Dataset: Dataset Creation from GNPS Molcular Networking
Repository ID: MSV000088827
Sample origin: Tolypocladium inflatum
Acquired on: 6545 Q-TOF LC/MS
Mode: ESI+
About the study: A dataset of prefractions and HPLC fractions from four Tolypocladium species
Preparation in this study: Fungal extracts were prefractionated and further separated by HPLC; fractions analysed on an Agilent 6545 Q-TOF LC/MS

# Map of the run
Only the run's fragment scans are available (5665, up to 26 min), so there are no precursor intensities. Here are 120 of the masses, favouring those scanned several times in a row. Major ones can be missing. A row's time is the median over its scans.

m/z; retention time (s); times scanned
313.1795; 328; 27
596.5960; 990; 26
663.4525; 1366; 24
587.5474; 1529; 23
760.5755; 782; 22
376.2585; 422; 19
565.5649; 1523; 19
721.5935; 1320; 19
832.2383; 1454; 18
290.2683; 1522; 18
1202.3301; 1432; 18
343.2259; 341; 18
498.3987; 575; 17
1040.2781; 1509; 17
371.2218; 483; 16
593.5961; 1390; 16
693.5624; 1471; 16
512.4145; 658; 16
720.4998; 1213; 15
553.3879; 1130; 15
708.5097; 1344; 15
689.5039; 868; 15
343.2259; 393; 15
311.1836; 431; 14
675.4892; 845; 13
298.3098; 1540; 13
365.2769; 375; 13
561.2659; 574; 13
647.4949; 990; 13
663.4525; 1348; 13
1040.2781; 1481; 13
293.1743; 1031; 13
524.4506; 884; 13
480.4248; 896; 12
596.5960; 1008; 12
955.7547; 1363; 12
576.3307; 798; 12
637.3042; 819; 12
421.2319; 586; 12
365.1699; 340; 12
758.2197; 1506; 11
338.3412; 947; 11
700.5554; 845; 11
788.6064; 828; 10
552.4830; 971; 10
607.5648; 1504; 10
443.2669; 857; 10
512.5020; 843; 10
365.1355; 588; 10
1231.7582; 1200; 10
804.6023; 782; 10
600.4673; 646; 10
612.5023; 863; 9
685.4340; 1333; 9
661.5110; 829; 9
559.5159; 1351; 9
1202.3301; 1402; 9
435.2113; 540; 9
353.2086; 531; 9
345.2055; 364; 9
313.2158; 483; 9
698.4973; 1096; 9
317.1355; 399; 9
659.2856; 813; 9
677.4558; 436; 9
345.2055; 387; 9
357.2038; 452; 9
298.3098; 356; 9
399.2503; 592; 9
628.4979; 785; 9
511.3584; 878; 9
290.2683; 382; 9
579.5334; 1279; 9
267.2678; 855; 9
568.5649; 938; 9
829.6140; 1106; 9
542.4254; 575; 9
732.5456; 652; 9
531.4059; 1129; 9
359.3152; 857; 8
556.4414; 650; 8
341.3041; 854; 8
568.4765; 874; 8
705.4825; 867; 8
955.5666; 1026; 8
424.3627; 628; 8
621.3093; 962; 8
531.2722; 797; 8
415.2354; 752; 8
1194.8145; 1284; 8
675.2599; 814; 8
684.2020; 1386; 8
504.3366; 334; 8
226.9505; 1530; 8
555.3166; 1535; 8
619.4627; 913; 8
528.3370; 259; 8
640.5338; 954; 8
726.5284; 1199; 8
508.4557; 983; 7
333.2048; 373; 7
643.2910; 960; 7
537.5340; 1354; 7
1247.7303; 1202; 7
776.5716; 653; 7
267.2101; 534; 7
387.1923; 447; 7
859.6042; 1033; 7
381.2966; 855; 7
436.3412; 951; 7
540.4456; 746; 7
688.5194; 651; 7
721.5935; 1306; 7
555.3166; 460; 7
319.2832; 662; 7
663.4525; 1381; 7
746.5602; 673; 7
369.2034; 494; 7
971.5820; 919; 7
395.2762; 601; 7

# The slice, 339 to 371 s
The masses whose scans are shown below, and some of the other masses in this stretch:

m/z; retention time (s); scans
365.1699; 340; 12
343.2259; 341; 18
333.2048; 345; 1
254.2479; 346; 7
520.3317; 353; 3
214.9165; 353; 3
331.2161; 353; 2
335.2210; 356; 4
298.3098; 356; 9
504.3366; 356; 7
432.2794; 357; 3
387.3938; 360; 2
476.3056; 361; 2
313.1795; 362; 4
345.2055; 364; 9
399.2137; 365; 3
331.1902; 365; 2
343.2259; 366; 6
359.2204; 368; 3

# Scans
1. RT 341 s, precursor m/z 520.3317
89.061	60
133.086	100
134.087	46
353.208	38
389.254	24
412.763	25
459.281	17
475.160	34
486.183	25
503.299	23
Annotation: Likely undecaethylene glycol, OCCOCCOCCOCCOCCOCCOCCOCCOCCOCCOCCO (C22H46O12, [M+NH4]+). Much of the strong signal is not assigned to this ion.

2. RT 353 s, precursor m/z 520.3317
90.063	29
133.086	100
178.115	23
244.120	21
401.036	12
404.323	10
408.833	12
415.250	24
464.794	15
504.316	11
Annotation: Likely undecaethylene glycol, OCCOCCOCCOCCOCCOCCOCCOCCOCCOCCOCCO (C22H46O12, [M+NH4]+).

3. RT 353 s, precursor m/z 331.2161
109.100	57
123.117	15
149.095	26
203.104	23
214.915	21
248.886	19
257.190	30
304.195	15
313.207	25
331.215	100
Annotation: Losses from the precursor: H2O to 313.207. Low-mass fragments fit 123.117 C9H15+. Formula: undetermined. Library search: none.

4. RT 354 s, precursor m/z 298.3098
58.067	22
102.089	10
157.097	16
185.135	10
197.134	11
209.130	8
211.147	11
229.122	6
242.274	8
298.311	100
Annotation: Best ion formula, uncertain: C19H40NO+.

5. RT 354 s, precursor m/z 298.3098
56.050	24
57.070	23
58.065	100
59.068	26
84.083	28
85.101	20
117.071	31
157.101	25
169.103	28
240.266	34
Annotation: C19H40NO+; most likely C19H39NO as [M+H]+. No structure assigned.

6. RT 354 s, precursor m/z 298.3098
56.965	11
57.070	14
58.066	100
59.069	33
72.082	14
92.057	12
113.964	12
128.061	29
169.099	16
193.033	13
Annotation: C19H40NO+; most likely C19H39NO as [M+H]+. No structure assigned.

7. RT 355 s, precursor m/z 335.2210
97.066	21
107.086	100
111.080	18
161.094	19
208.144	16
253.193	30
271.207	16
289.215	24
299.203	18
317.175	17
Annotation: Composition C20H31O4+; not identified further.
Peak formulas, by exact mass: 289.215 = C19H29O2+ loss of CH2O2; 208.144 = C13H20O2+•; 111.080 = C7H11O+; 107.086 = C8H11+; 97.066 = C6H9O+

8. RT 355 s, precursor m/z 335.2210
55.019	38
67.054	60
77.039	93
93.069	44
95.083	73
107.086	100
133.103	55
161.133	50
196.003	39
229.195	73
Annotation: Composition C20H31O4+; not identified further.

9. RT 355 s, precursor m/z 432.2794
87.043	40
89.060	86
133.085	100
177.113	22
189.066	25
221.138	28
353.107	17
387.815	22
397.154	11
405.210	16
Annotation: Best ion formula, uncertain: C18H42NO10+. The call may need more than this one scan.
Peak formulas, by exact mass: 221.138 = C10H21O5+; 133.085 = C6H13O3+; 89.060 = C4H9O2+
Structure candidates for C18H38O10 [M+NH4]+, most likely first: Nonaethylene glycol, OCCOCCOCCOCCOCCOCCOCCOCCOCCO (0.41); none of these (0.59)

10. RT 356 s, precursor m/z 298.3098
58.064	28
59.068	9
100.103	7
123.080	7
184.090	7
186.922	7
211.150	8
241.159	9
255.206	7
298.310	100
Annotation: Best ion formula, uncertain: C19H40NO+.

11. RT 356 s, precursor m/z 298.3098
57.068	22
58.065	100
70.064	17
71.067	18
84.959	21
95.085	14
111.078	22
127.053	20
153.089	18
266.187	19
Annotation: C19H40NO+; most likely C19H39NO as [M+H]+. No structure assigned. Much of the strong signal is not assigned to this ion.

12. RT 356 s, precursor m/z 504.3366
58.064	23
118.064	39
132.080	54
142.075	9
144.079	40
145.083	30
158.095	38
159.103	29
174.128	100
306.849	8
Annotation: Low-mass fragments fit 174.128 C12H16N+, 118.064 C8H8N+, 58.064 C3H8N+. Formula: undetermined. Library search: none.

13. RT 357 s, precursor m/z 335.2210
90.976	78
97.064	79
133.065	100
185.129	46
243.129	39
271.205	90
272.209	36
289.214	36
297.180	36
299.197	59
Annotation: Composition C20H31O4+; not identified further.

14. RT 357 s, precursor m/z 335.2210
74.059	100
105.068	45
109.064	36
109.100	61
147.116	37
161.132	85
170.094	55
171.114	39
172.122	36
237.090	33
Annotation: Best ion formula, uncertain: C20H31O4+.

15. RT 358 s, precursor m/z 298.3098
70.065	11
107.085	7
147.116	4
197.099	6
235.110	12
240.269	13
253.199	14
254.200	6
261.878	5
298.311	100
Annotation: C19H40NO+; most likely C19H39NO as [M+H]+. No structure assigned.

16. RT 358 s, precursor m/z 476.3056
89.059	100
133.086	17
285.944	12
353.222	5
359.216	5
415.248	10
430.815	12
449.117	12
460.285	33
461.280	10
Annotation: Likely decaethylene glycol, OCCOCCOCCOCCOCCOCCOCCOCCOCCOCCO (C20H42O11, [M+NH4]+).
Peak formulas, by exact mass: 133.086 = C6H13O3+; 89.059 = C4H9O2+
Structure candidates for C20H42O11 [M+NH4]+, most likely first: decaethylene glycol, OCCOCCOCCOCCOCCOCCOCCOCCOCCOCCO (0.87); none of these (0.13)

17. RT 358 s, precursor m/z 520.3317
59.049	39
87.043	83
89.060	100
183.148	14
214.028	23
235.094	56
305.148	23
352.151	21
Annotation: Composition C22H50NO12+; not identified further. This scan alone may not settle the call.

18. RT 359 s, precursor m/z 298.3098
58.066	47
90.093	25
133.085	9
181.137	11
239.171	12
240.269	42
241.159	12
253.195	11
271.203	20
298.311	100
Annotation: C19H40NO+; most likely C19H39NO as [M+H]+. No structure assigned.

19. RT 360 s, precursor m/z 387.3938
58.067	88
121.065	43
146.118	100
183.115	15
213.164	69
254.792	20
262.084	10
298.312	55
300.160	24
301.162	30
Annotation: Low-mass fragments fit 146.118 C7H16NO2+, 121.065 C8H9O+. Formula: undetermined. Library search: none.

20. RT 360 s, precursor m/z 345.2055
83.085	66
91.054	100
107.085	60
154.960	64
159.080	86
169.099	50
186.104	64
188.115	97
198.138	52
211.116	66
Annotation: Composition C21H29O4+; not identified further. Much of the strong signal is not assigned to this ion.

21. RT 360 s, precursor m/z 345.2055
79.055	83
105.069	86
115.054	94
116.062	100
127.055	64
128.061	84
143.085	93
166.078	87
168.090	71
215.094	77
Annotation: Composition C21H29O4+; not identified further.
Peak formulas, by exact mass: 166.078 = C13H10+•; 143.085 = C11H11+; 128.061 = C10H8+•; 116.062 = C9H8+•; 115.054 = C9H7+; 105.069 = C8H9+

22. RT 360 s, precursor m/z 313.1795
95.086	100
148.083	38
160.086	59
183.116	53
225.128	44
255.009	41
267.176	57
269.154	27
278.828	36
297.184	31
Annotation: Best ion formula, uncertain: C20H25O3+.

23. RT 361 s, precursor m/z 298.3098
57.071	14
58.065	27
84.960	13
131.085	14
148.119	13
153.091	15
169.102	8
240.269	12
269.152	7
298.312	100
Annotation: C19H40NO+; most likely C19H39NO as [M+H]+. No structure assigned.

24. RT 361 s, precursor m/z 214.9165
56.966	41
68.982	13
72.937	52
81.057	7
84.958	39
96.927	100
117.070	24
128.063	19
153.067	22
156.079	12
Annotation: Likely inorganic or metal-containing ion.

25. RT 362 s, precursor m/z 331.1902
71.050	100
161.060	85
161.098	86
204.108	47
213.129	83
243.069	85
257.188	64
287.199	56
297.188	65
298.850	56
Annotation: Best ion formula, uncertain: C20H27O4+.

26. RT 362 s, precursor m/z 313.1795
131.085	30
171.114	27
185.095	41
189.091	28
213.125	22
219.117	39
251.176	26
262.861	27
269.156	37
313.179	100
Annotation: Best ion formula, uncertain: C20H25O3+.

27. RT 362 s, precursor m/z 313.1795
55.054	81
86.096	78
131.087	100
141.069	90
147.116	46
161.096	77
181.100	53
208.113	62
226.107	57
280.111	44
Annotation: Low-mass fragments fit 147.116 C11H15+, 141.069 C11H9+, 86.096 C5H12N+, 55.054 C4H7+. Commonly read as 86.096 (leucine or isoleucine immonium), though other structures fit. Formula: undetermined. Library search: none.

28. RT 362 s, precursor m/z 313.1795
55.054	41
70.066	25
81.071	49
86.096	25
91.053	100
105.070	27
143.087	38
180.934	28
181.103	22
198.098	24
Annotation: Low-mass fragments fit 105.070 C8H9+, 91.053 C7H7+, 86.096 C5H12N+, 81.071 C6H9+, 55.054 C4H7+. Commonly read as 91.053 (benzyl or tropylium), 86.096 (leucine or isoleucine immonium), though other structures fit. Formula: undetermined. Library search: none.

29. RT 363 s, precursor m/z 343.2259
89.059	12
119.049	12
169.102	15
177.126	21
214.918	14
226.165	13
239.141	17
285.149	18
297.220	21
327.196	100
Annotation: Composition C22H31O3+; not identified further.
Peak formulas, by exact mass: 327.196 = C21H27O3+ loss of CH4; 297.220 = C21H29O+ loss of CH2O2; 285.149 = C18H21O3+ loss of C4H10; 119.049 = C8H7O+

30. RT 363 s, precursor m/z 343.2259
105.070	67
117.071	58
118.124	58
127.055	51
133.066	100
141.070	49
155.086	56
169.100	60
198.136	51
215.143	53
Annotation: Best ion formula, uncertain: C22H31O3+.

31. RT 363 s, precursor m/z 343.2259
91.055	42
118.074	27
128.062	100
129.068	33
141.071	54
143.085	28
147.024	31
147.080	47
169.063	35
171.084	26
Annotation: Best ion formula, uncertain: C22H31O3+.
Peak formulas, by exact mass: 147.080 = C10H11O+; 143.085 = C11H11+; 141.071 = C11H9+; 128.062 = C10H8+•; 91.055 = C7H7+

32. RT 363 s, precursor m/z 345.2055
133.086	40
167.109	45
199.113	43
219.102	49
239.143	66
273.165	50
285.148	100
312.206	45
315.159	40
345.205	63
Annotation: Composition C21H29O4+; not identified further.

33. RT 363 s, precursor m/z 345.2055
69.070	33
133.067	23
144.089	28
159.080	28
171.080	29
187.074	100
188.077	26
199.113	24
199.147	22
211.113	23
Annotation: Best ion formula, uncertain: C21H29O4+.
Peak formulas, by exact mass: 211.113 = C15H15O+; 199.147 = C15H19+; 187.074 = C12H11O2+; 171.080 = C12H11O+; 159.080 = C11H11O+; 69.070 = C5H9+

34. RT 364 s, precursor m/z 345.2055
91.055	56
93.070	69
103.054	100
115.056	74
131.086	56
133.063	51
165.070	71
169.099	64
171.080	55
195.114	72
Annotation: Composition C21H29O4+; not identified further.

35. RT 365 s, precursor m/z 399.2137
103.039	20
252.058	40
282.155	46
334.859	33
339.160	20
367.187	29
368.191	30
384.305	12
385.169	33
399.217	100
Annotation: Losses from the precursor: CH4O to 367.187. Low-mass fragments fit 103.039 C4H7O3+. Formula: undetermined. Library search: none.

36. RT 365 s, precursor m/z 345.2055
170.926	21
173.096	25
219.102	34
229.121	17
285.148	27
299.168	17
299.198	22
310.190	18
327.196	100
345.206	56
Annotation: Composition C21H29O4+; not identified further.
Peak formulas, by exact mass: 345.206 = C21H29O4+ (precursor); 327.196 = C21H27O3+ loss of H2O; 285.148 = C18H21O3+ loss of C3H8O; 229.121 = C15H17O2+; 219.102 = C13H15O3+; 173.096 = C12H13O+

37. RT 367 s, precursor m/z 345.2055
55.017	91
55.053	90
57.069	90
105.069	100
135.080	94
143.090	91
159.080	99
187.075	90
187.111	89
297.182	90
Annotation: Composition C21H29O4+; not identified further.

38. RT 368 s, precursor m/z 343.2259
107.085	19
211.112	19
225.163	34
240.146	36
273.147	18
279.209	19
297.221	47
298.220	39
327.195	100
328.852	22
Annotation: Composition C22H31O3+; not identified further.
Peak formulas, by exact mass: 327.195 = C21H27O3+ loss of CH4; 297.221 = C21H29O+ loss of CH2O2; 279.209 = C21H27+ loss of CH2O2 + H2O; 273.147 = C17H21O3+ loss of C5H10; 225.163 = C17H21+; 211.112 = C15H15O+; 107.085 = C8H11+

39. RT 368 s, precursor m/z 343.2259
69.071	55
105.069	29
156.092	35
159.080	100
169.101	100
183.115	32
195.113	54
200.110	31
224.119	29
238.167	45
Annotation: Best ion formula, uncertain: C22H31O3+.

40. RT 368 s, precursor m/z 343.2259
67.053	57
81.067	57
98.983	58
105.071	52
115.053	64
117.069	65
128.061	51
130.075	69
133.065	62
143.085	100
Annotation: Composition C22H31O3+; not identified further.

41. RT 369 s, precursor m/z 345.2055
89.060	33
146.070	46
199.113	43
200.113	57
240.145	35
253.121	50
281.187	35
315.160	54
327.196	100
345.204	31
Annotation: Composition C21H29O4+; not identified further. Much of the strong signal is not assigned to this ion.

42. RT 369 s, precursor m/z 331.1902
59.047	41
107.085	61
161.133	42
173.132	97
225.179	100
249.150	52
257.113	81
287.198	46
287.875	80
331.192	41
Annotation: Best ion formula, uncertain: C20H27O4+. This scan alone may not settle the call. Much of the strong signal is not assigned to this ion.

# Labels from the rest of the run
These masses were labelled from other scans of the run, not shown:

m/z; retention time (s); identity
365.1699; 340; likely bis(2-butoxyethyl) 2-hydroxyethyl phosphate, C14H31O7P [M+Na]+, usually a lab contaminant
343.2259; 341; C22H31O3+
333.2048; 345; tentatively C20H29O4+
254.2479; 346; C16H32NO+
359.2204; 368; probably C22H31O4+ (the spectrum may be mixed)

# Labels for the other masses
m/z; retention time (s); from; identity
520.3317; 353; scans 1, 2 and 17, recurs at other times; likely undecaethylene glycol, C22H46O12 [M+NH4]+ (the spectrum may be mixed), usually a lab contaminant (perhaps background, or a peak's tail)
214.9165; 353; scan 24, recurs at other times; probably an inorganic or metal-containing ion (perhaps background, or a peak's tail)
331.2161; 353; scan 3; unlabelled
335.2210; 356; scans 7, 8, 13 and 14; C20H31O4+
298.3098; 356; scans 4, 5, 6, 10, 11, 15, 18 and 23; probably C19H39NO [M+H]+
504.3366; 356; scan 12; unlabelled
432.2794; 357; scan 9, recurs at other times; tentatively C18H42NO10+ (perhaps background, or a peak's tail)
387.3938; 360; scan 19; unlabelled
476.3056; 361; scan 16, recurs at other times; likely decaethylene glycol, C20H42O11 [M+NH4]+, usually a lab contaminant (perhaps background, or a peak's tail)
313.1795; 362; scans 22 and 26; tentatively C20H25O3+
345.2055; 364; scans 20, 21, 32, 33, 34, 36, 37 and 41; probably C21H29O4+ (the spectrum may be mixed)
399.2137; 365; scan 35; unlabelled
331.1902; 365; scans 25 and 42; tentatively C20H27O4+
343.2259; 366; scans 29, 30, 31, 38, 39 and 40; C22H31O3+